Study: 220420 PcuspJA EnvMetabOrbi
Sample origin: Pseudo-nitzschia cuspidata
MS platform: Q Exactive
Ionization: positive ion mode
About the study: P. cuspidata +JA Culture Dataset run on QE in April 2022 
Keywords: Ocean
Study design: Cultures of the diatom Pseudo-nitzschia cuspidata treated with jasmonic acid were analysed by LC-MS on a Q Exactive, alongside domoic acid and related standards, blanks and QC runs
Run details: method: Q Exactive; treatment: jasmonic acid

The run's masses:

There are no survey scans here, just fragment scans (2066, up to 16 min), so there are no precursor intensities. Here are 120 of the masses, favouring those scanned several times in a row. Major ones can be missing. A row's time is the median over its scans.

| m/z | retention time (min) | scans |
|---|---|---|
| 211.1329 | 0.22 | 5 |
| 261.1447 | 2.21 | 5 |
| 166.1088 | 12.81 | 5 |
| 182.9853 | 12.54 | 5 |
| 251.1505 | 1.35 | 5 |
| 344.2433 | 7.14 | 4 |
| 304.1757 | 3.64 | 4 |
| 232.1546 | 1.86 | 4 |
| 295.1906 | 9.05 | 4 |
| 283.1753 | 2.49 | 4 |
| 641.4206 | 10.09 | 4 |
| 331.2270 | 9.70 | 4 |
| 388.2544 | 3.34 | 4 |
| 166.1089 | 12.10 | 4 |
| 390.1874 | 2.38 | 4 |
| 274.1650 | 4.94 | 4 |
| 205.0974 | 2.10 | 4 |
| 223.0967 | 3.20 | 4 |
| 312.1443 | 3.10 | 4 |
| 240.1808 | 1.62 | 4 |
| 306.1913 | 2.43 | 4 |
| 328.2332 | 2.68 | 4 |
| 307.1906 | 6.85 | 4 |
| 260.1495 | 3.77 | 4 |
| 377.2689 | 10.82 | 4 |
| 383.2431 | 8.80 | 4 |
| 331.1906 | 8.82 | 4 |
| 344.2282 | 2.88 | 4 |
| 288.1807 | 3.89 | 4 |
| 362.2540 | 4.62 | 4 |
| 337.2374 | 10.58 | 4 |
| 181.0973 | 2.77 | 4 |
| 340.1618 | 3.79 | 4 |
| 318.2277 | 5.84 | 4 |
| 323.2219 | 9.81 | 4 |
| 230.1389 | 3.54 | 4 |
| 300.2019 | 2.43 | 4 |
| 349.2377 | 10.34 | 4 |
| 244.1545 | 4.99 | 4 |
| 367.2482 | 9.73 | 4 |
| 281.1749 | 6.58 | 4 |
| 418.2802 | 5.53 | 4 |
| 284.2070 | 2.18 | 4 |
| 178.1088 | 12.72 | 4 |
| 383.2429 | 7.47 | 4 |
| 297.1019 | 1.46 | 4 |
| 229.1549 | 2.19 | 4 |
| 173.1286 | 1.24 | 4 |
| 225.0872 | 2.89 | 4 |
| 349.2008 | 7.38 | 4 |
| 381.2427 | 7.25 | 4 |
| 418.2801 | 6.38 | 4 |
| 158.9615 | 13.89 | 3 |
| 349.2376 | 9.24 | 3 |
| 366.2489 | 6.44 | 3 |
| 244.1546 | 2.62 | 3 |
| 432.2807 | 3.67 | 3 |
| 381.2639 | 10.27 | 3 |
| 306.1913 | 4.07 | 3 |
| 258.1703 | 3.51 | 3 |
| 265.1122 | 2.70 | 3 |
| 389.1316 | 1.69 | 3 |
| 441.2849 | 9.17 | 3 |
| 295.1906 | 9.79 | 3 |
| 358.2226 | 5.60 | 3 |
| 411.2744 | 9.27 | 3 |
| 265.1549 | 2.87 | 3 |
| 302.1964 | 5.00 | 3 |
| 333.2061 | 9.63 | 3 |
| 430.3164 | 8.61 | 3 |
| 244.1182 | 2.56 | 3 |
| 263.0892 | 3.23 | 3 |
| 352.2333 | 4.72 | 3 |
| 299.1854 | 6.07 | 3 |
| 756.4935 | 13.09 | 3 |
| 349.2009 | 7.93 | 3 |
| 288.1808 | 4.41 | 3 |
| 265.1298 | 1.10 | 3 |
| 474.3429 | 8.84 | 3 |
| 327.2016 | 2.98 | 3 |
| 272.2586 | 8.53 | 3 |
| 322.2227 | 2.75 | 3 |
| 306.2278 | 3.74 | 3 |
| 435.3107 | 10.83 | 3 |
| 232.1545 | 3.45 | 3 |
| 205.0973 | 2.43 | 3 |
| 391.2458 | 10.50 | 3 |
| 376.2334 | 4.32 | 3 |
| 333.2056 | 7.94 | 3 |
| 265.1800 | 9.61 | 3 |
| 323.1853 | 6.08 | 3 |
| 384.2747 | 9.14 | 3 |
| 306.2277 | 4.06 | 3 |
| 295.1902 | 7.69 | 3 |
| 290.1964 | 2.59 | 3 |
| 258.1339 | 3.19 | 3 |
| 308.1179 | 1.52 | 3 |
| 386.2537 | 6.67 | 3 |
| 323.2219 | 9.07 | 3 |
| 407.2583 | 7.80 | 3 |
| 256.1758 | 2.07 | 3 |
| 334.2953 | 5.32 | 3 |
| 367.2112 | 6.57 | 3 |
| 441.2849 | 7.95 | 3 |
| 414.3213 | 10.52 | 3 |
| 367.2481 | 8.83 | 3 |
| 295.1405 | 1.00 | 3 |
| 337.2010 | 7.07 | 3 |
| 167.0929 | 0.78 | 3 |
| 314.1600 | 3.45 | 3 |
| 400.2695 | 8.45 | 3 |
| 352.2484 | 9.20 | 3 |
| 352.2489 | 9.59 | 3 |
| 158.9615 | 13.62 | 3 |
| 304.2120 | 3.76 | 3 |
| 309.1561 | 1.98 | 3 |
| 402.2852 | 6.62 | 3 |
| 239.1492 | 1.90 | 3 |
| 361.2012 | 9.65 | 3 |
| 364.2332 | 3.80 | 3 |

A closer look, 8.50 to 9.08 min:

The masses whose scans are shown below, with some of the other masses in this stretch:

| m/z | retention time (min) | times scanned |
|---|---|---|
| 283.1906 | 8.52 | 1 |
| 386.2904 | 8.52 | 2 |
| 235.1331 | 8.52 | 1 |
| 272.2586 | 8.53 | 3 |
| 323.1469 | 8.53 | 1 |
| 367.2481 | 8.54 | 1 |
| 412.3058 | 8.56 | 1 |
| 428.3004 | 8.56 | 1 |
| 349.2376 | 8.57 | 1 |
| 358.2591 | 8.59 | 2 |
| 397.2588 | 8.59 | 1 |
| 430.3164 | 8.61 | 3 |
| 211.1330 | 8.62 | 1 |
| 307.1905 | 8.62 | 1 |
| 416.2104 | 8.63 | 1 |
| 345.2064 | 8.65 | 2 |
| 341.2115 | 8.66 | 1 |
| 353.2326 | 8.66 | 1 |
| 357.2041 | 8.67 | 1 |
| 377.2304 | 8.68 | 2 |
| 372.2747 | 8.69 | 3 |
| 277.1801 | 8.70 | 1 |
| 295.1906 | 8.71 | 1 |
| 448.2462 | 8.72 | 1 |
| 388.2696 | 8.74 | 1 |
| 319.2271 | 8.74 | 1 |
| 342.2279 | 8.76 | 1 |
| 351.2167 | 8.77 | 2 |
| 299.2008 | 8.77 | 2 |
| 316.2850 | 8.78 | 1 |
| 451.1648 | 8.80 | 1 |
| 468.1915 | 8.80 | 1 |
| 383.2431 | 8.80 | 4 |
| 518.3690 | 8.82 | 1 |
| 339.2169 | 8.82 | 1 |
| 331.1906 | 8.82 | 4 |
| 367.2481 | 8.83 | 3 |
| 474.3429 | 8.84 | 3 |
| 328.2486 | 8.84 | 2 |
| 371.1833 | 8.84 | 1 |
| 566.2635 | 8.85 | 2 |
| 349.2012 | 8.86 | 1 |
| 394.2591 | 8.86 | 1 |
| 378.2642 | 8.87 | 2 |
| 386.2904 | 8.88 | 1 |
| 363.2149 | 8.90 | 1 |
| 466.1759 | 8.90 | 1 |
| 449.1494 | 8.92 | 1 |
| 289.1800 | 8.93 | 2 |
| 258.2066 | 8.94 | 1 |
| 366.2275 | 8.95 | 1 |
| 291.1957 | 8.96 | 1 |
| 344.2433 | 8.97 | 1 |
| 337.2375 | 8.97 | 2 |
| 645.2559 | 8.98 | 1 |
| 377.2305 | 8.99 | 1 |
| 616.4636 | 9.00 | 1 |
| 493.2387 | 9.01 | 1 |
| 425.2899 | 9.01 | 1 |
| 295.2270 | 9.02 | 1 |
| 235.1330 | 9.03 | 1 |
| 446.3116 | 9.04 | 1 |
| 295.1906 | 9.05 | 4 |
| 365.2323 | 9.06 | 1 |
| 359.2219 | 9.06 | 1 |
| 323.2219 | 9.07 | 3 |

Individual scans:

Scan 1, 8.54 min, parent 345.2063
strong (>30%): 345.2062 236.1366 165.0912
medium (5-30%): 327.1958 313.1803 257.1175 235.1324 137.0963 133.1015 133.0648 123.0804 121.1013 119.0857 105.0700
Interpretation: The ion is C21H29O4+. (p = 1.00).
Fragment ions: 105.0700 = C8H9+; 119.0857 = C9H11+; 133.0648 = C9H9O+; 165.0912 = C10H13O2+; 235.1324 = C14H19O3+; 257.1175 = C16H17O3+; 313.1803 = C20H25O3+; 327.1958 = C21H27O3+; 345.2062 = precursor

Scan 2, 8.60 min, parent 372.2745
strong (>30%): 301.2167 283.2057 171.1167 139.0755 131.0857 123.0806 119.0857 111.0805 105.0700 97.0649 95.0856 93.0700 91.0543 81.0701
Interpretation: The ion is C20H38NO5+. (p = 1.00). Class: Fatty Acyls.
Fragment ions: 81.0701 = C6H9+; 91.0543 = C7H7+; 93.0700 = C7H9+; 95.0856 = C7H11+; 97.0649 = C6H9O+; 105.0700 = C8H9+; 111.0805 = C7H11O+; 119.0857 = C9H11+; 131.0857 = C10H11+; 139.0755 = C8H11O2+; 171.1167 = C13H15+; 283.2057 = C20H27O+; 301.2167 = C20H29O2+

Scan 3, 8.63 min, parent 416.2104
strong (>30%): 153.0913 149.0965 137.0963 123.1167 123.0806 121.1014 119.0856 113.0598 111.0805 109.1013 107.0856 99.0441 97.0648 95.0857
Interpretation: Formula candidates: C20H34NO6S+ 0.87. Assuming C20H34NO6S+: peaks explained: 153.0913 C9H13O2+, 149.0965 C10H13O+, 123.1167 C9H15+, 119.0856 C9H11+, 113.0598 C6H9O2+, 111.0805 C7H11O+, 109.1013 C8H13+, 107.0856 C8H11+, 99.0441 C5H7O2+, 97.0648 C6H9O+, 95.0857 C7H11+.

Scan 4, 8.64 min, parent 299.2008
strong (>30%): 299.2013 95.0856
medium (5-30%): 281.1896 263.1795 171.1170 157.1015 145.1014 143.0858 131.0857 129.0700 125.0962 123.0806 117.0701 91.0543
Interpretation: The ion is C20H27O2+. (p = 1.00).
Fragment ions: 91.0543 = C7H7+; 95.0856 = C7H11+; 117.0701 = C9H9+; 125.0962 = C8H13O+; 129.0700 = C10H9+; 131.0857 = C10H11+; 143.0858 = C11H11+; 145.1014 = C11H13+; 157.1015 = C12H13+; 171.1170 = C13H15+; 263.1795 = C20H23+; 281.1896 = C20H25O+; 299.2013 = precursor

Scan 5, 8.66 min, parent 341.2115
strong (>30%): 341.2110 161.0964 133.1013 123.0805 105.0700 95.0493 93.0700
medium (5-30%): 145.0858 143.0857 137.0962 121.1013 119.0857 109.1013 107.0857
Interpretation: The ion is C22H29O3+. (p = 1.00).
Fragment ions: 93.0700 = C7H9+; 95.0493 = C6H7O+; 105.0700 = C8H9+; 107.0857 = C8H11+; 109.1013 = C8H13+; 119.0857 = C9H11+; 143.0857 = C11H11+; 145.0858 = C7H13O3+; 161.0964 = C11H13O+; 341.2110 = precursor

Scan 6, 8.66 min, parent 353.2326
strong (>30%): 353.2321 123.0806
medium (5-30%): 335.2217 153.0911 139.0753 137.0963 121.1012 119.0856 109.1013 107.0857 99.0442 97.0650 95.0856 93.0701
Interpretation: Likely formula C20H32O5 ([M+H]+, ion C20H33O5+). (p = 0.73).
Fragment ions: 93.0701 = C7H9+; 95.0856 = C7H11+; 97.0650 = C6H9O+; 99.0442 = C5H7O2+; 107.0857 = C8H11+; 109.1013 = C8H13+; 119.0856 = C9H11+; 139.0753 = C8H11O2+; 153.0911 = C9H13O2+; 335.2217 = C20H31O4+; 353.2321 = precursor

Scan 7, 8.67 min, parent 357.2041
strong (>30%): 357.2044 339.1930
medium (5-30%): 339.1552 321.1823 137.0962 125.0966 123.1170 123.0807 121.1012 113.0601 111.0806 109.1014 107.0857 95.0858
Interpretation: Likely formula C20H30O4 ([M+Na]+, ion C20H30NaO4+). (p = 0.87).
Fragment ions: 95.0858 = C7H11+; 107.0857 = C8H11+; 109.1014 = C8H13+; 111.0806 = C7H11O+; 113.0601 = C6H9O2+; 123.1170 = C9H15+; 125.0966 = C8H13O+; 339.1930 = C20H28NaO3+; 357.2044 = precursor

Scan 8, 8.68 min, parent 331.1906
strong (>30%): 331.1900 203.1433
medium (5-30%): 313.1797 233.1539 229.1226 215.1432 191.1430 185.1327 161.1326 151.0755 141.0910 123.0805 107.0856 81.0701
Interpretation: The ion is C20H27O4+. (p = 1.00).
Fragment ions: 81.0701 = C6H9+; 107.0856 = C8H11+; 141.0910 = C8H13O2+; 151.0755 = C9H11O2+; 161.1326 = C12H17+; 185.1327 = C14H17+; 191.1430 = C13H19O+; 203.1433 = C14H19O+; 215.1432 = C15H19O+; 229.1226 = C15H17O2+; 233.1539 = C15H21O2+; 313.1797 = C20H25O3+; 331.1900 = precursor

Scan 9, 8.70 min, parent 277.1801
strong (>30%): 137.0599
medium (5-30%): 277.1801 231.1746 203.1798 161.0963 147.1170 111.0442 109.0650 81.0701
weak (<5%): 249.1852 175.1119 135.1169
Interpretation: The ion is C17H25O3+. (p = 1.00).
Fragment ions: 81.0701 = C6H9+; 109.0650 = C7H9O+; 111.0442 = C6H7O2+; 135.1169 = C10H15+; 137.0599 = C8H9O2+; 147.1170 = C11H15+; 161.0963 = C11H13O+; 175.1119 = C12H15O+; 203.1798 = C15H23+; 231.1746 = C16H23O+; 249.1852 = C16H25O2+; 277.1801 = precursor

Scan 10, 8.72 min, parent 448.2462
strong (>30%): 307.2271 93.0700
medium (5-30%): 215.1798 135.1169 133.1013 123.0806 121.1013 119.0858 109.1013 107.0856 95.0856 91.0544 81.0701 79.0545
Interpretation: Lipid: LPE 16:3 (C21H38NO7P, [M+H]+).
Fragment ions: 79.0545 = C6H7+; 81.0701 = C6H9+; 91.0544 = C7H7+; 93.0700 = C7H9+; 95.0856 = C7H11+; 107.0856 = C8H11+; 109.1013 = C8H13+; 119.0858 = C9H11+; 135.1169 = C10H15+; 215.1798 = C16H23+; 307.2271 = C19H31O3+

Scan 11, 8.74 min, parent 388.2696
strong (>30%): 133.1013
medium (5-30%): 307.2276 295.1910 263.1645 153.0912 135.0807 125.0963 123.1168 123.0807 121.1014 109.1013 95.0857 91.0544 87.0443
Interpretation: Likely formula C20H34O6 ([M+NH4]+, ion C20H38NO6+). (p = 0.87).
Fragment ions: 87.0443 = C4H7O2+; 91.0544 = C7H7+; 95.0857 = C7H11+; 109.1013 = C8H13+; 123.1168 = C9H15+; 125.0963 = C8H13O+; 135.0807 = C9H11O+; 153.0912 = C9H13O2+; 295.1910 = C17H27O4+; 307.2276 = C19H31O3+

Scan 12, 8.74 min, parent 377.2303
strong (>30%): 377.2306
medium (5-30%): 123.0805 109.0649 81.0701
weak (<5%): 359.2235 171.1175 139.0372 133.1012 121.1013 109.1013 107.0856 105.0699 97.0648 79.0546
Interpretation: Best ion formula, uncertain: C20H34NaO5+. (p = 0.59).
Fragment ions: 79.0546 = C6H7+; 81.0701 = C6H9+; 97.0648 = C6H9O+; 105.0699 = C8H9+; 107.0856 = C8H11+; 109.0649 = C7H9O+; 109.1013 = C8H13+; 139.0372 = C5H8NaO3+; 171.1175 = C13H15+; 377.2306 = precursor

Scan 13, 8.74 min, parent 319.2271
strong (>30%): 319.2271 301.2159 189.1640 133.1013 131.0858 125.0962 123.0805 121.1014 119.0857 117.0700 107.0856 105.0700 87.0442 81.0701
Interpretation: The ion is C20H31O3+. (p = 1.00).
Fragment ions: 81.0701 = C6H9+; 87.0442 = C4H7O2+; 105.0700 = C8H9+; 107.0856 = C8H11+; 117.0700 = C9H9+; 119.0857 = C9H11+; 125.0962 = C8H13O+; 131.0858 = C10H11+; 189.1640 = C14H21+; 301.2159 = C20H29O2+; 319.2271 = precursor
Chance of each structure for C20H32O4 [M+H-H2O]+: CCCCCC(O)C=CC1CCC(O)C1CC#CCCCC(=O)O, p=0.11; other, p=0.89

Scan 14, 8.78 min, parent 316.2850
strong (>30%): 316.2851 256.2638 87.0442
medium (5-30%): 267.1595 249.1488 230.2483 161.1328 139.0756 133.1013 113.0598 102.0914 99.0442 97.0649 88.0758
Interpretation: Best ion formula, uncertain: C18H38NO3+. (p = 0.85).
Fragment ions: 87.0442 = C4H7O2+; 88.0758 = C4H10NO+; 97.0649 = C6H9O+; 99.0442 = C5H7O2+; 102.0914 = C5H12NO+; 113.0598 = C6H9O2+; 139.0756 = C8H11O2+; 161.1328 = C12H17+; 230.2483 = C14H32NO+; 256.2638 = C16H34NO+; 316.2851 = precursor

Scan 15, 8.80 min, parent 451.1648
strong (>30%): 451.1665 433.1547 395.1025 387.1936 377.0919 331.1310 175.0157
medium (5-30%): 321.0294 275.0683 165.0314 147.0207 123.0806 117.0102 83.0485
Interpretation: Mass differences fit H2O to 433.1547, C4H8 to 395.1025. Formula candidates: C19H33O8P2+ 0.78. Top candidate: [M+H]+ of C19H32O8P2. Assuming C19H33O8P2+: assigned product ions: 433.1547 C19H31O7P2+, 395.1025 C15H25O8P2+, 377.0919 C15H23O7P2+, 321.0294 C11H15O7P2+, 175.0157 C6H8O4P+, 165.0314 C5H10O4P+, 147.0207 C5H8O3P+, 83.0485 C5H7O+.

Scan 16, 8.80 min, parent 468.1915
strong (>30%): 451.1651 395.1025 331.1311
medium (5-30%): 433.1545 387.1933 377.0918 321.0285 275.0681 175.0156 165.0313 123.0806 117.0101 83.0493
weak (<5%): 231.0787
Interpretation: Mass differences fit NH3 to 451.1651, H2O + NH3 to 433.1545. Formula candidates: C24H32NNaO5P+ 0.74; C25H32ClNNaO4+ 0.08. Top candidate: [M+Na]+ of C24H32NO5P. Assuming C24H32NNaO5P+: fragment formulas: 451.1651 C24H29NaO5P+, 395.1025 C20H21NaO5P+, 83.0493 C5H7O+.

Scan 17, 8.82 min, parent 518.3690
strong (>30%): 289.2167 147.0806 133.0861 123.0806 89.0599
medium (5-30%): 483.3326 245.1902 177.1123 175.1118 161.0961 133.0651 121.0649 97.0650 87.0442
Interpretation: Likely formula C27H48O8 ([M+NH4]+, ion C27H52NO8+). (p = 0.95).
Fragment ions: 87.0442 = C4H7O2+; 97.0650 = C6H9O+; 121.0649 = C8H9O+; 133.0651 = C9H9O+; 147.0806 = C10H11O+; 161.0961 = C11H13O+; 175.1118 = C12H15O+; 245.1902 = C17H25O+; 483.3326 = C27H47O7+

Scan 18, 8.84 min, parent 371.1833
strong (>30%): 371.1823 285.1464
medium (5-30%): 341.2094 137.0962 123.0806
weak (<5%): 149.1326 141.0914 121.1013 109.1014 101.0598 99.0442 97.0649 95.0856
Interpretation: Likely formula C20H28O5 ([M+Na]+, ion C20H28NaO5+). (p = 0.96).
Fragment ions: 95.0856 = C7H11+; 97.0649 = C6H9O+; 99.0442 = C5H7O2+; 101.0598 = C5H9O2+; 109.1014 = C8H13+; 141.0914 = C8H13O2+; 149.1326 = C11H17+; 285.1464 = C16H22NaO3+; 371.1823 = precursor

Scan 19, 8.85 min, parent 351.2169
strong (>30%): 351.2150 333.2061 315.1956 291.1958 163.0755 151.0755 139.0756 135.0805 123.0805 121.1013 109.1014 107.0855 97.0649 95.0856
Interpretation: The ion is C20H31O5+. (p = 1.00).
Fragment ions: 95.0856 = C7H11+; 97.0649 = C6H9O+; 107.0855 = C8H11+; 109.1014 = C8H13+; 135.0805 = C9H11O+; 139.0756 = C8H11O2+; 151.0755 = C9H11O2+; 163.0755 = C10H11O2+; 291.1958 = C18H27O3+; 315.1956 = C20H27O3+; 333.2061 = C20H29O4+; 351.2150 = precursor

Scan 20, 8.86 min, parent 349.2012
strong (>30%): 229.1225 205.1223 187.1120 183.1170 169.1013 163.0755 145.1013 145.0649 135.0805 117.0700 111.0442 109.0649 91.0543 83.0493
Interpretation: Appears at about the same time as scan 18, and the two masses fit one molecule, C20H28O5, as [M+Na]+ there and [M+H]+ here. So this ion is probably C20H29O5+.
Fragment ions: 83.0493 = C5H7O+; 91.0543 = C7H7+; 109.0649 = C7H9O+; 111.0442 = C6H7O2+; 117.0700 = C9H9+; 135.0805 = C9H11O+; 145.0649 = C10H9O+; 145.1013 = C11H13+; 163.0755 = C10H11O2+; 169.1013 = C13H13+; 183.1170 = C14H15+; 187.1120 = C13H15O+; 205.1223 = C13H17O2+; 229.1225 = C15H17O2+

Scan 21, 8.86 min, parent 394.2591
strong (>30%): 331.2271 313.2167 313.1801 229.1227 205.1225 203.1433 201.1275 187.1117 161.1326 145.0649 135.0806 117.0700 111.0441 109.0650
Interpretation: The ion is C22H36NO5+. (p = 0.96).
Fragment ions: 109.0650 = C7H9O+; 111.0441 = C6H7O2+; 117.0700 = C9H9+; 135.0806 = C9H11O+; 145.0649 = C10H9O+; 161.1326 = C12H17+; 187.1117 = C13H15O+; 201.1275 = C14H17O+; 203.1433 = C14H19O+; 205.1225 = C13H17O2+; 313.1801 = C20H25O3+; 313.2167 = C21H29O2+; 331.2271 = C21H31O3+

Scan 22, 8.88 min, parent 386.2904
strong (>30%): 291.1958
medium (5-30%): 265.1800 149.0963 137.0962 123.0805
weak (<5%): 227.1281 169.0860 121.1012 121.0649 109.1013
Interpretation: Likely formula C21H36O5 ([M+NH4]+, ion C21H40NO5+). (p = 0.78).
Fragment ions: 109.1013 = C8H13+; 121.0649 = C8H9O+; 149.0963 = C10H13O+; 169.0860 = C9H13O3+; 227.1281 = C12H19O4+; 291.1958 = C18H27O3+

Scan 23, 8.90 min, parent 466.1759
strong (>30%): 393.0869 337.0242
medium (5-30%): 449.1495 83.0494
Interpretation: Mass differences fit NH3 to 449.1495. Low-mass fragments fit 83.0494 C5H7O+. Formula candidates: C19H34NO8P2+ 0.35.

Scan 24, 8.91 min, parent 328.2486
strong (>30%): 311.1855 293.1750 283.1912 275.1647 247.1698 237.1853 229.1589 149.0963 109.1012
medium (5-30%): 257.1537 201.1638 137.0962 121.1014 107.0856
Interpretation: Best ion formula, uncertain: C18H34NO4+. (p = 0.59).
Fragment ions: 107.0856 = C8H11+; 109.1012 = C8H13+; 149.0963 = C10H13O+; 201.1638 = C15H21+; 229.1589 = C16H21O+; 237.1853 = C15H25O2+; 247.1698 = C16H23O2+; 283.1912 = C16H27O4+

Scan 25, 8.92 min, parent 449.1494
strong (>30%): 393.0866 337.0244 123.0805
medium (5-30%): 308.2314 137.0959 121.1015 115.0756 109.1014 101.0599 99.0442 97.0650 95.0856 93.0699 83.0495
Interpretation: Mass differences fit C4H8 to 393.0866. Formula candidates: C20H25N4O6S+ 0.58; C28H21N2O4+ 0.11. Top candidate: [M+H]+ of C20H24N4O6S. Assuming C20H25N4O6S+: fragments: 393.0866 C16H17N4O6S+, 337.0244 C12H9N4O6S+, 115.0756 C6H11O2+, 109.1014 C8H13+, 101.0599 C5H9O2+, 99.0442 C5H7O2+, 97.0650 C6H9O+, 95.0856 C7H11+, 93.0699 C7H9+, 83.0495 C5H7O+.

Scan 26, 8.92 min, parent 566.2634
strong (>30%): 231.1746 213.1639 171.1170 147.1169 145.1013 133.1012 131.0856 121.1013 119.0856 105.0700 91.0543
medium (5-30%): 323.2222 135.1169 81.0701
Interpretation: A weak lead: SQMG 16:4, C25H40O11S, [M+NH4]+. (p = 0.56).
Fragment ions: 81.0701 = C6H9+; 91.0543 = C7H7+; 105.0700 = C8H9+; 119.0856 = C9H11+; 131.0856 = C10H11+; 135.1169 = C10H15+; 145.1013 = C11H13+; 147.1169 = C11H15+; 171.1170 = C13H15+; 213.1639 = C16H21+; 231.1746 = C16H23O+; 323.2222 = C19H31O4+

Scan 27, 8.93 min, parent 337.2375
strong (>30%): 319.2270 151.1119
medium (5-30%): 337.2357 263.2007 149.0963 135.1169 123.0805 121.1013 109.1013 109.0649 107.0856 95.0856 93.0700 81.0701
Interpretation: The ion is C20H33O4+. (p = 0.99).
Fragment ions: 81.0701 = C6H9+; 93.0700 = C7H9+; 95.0856 = C7H11+; 107.0856 = C8H11+; 109.0649 = C7H9O+; 109.1013 = C8H13+; 135.1169 = C10H15+; 149.0963 = C10H13O+; 151.1119 = C10H15O+; 263.2007 = C17H27O2+; 319.2270 = C20H31O3+; 337.2357 = precursor

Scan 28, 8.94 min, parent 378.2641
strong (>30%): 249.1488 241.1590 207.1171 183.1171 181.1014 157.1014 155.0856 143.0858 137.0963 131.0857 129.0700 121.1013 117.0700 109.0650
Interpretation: Likely formula C22H32O4 ([M+NH4]+, ion C22H36NO4+). (p = 0.77).
Fragment ions: 109.0650 = C7H9O+; 117.0700 = C9H9+; 129.0700 = C10H9+; 131.0857 = C10H11+; 143.0858 = C11H11+; 155.0856 = C12H11+; 157.1014 = C12H13+; 181.1014 = C14H13+; 183.1171 = C14H15+; 207.1171 = C16H15+; 249.1488 = C15H21O3+

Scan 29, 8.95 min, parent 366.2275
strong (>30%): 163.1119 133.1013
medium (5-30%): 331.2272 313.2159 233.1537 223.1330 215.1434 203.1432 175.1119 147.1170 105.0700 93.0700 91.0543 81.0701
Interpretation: Best ion formula, uncertain: C20H32NO5+. (p = 0.78).
Fragment ions: 81.0701 = C6H9+; 91.0543 = C7H7+; 93.0700 = C7H9+; 105.0700 = C8H9+; 147.1170 = C11H15+; 163.1119 = C11H15O+; 175.1119 = C12H15O+; 203.1432 = C14H19O+; 215.1434 = C15H19O+; 223.1330 = C13H19O3+; 233.1537 = C15H21O2+

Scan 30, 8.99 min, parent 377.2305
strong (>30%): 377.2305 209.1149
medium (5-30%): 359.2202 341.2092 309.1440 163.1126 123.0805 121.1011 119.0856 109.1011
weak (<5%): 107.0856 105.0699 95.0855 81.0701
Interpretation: Best ion formula, uncertain: C20H34NaO5+. (p = 0.85).
Fragment ions: 81.0701 = C6H9+; 95.0855 = C7H11+; 105.0699 = C8H9+; 107.0856 = C8H11+; 109.1011 = C8H13+; 119.0856 = C9H11+; 163.1126 = C11H15O+; 209.1149 = C10H18NaO3+; 359.2202 = C20H32NaO4+; 377.2305 = precursor

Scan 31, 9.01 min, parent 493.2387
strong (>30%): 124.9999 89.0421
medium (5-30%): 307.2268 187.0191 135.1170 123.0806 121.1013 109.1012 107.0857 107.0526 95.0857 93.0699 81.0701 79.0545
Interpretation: Low-mass fragments fit 135.1170 C10H15+, 109.1012 C8H13+, 107.0857 C8H11+, 95.0857 C7H11+, 93.0699 C7H9+, 81.0701 C6H9+, 79.0545 C6H7+.

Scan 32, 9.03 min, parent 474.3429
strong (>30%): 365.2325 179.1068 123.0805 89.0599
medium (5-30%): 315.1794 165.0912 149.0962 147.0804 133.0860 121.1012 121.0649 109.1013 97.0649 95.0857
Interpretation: Best ion formula, uncertain: C25H48NO7+. This spectrum alone may not be enough to confirm it. (p = 0.55).
Fragment ions: 95.0857 = C7H11+; 97.0649 = C6H9O+; 109.1013 = C8H13+; 121.0649 = C8H9O+; 147.0804 = C10H11O+; 149.0962 = C10H13O+; 165.0912 = C10H13O2+; 179.1068 = C11H15O2+

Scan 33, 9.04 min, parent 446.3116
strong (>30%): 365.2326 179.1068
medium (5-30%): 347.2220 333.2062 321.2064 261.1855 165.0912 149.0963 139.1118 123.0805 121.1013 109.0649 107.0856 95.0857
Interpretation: Likely formula C23H40O7 ([M+NH4]+, ion C23H44NO7+). (p = 0.79).
Fragment ions: 95.0857 = C7H11+; 107.0856 = C8H11+; 109.0649 = C7H9O+; 139.1118 = C9H15O+; 149.0963 = C10H13O+; 165.0912 = C10H13O2+; 179.1068 = C11H15O2+; 333.2062 = C20H29O4+; 347.2220 = C21H31O4+; 365.2326 = C21H33O5+

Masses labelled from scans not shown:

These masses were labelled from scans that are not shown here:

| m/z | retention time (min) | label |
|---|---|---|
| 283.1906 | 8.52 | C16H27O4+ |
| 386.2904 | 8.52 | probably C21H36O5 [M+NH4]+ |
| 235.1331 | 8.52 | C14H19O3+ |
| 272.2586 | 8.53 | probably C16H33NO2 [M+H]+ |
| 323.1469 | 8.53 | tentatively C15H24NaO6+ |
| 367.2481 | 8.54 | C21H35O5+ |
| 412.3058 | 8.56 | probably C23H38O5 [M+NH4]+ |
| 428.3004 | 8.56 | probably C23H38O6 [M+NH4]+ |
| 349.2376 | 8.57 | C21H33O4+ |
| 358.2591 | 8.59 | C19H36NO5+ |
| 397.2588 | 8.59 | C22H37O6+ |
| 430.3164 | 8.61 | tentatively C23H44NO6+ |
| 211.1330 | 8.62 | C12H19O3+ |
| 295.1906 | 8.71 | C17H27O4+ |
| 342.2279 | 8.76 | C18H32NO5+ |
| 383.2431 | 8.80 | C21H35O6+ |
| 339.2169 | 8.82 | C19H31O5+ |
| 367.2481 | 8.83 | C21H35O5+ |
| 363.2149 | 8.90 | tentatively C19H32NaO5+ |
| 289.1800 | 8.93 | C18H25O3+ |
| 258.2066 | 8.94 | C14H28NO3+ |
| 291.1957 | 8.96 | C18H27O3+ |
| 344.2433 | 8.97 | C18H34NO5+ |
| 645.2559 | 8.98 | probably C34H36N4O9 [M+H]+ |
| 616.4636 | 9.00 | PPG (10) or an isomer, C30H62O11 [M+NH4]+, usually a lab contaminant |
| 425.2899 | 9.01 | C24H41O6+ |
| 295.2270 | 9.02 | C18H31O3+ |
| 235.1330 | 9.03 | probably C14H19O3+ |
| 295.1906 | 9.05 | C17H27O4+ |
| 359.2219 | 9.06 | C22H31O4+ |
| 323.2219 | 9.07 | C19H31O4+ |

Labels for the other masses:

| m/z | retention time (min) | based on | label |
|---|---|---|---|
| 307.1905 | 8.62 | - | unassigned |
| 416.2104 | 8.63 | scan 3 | unassigned |
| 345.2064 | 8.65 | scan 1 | C21H29O4+ |
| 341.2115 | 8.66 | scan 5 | C22H29O3+ |
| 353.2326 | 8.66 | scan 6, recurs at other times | probably C20H32O5 [M+H]+ (perhaps background, or a peak's tail) |
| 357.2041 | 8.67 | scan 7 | probably C20H30O4 [M+Na]+ |
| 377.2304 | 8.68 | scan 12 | tentatively C20H34NaO5+ |
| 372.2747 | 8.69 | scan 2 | C20H38NO5+ |
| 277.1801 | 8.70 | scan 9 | C17H25O3+ |
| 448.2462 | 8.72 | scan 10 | LPE 16:3, C21H38NO7P [M+H]+ |
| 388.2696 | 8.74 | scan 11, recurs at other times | probably C20H34O6 [M+NH4]+ (perhaps background, or a peak's tail) |
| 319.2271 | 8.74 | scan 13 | C20H31O3+ |
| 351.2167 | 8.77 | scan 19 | C20H31O5+ |
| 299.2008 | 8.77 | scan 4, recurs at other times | C20H27O2+ (perhaps background, or a peak's tail) |
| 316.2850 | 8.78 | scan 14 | tentatively C18H38NO3+ |
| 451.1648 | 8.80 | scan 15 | unassigned |
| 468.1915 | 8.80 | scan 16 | unassigned |
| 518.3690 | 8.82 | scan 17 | probably C27H48O8 [M+NH4]+ |
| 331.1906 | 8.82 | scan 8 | C20H27O4+ |
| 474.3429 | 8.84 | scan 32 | tentatively C25H48NO7+ |
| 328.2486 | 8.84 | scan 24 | tentatively C18H34NO4+ |
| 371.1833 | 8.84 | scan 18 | probably C20H28O5 [M+Na]+ |
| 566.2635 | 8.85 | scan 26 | tentatively SQMG 16:4, C25H40O11S [M+NH4]+ |
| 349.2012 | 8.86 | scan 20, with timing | probably [M+H]+ of the molecule that gives 371.1833 (C20H28O5) |
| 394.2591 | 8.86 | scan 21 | C22H36NO5+ |
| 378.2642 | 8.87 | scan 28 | probably C22H32O4 [M+NH4]+ |
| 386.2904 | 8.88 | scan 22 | probably C21H36O5 [M+NH4]+ |
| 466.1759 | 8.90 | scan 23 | unassigned |
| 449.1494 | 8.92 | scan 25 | unassigned |
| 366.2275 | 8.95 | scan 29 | tentatively C20H32NO5+ |
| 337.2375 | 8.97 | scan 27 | C20H33O4+ |
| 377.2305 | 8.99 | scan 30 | tentatively C20H34NaO5+ |
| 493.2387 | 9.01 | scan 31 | unassigned |
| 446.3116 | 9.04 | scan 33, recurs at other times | probably C23H40O7 [M+NH4]+ (perhaps background, or a peak's tail) |
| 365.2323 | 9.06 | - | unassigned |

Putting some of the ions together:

- At 8.84 min, 2 masses probably come from one molecule, C20H28O5: 371.1833 [M+Na]+ and 349.2012 [M+H]+.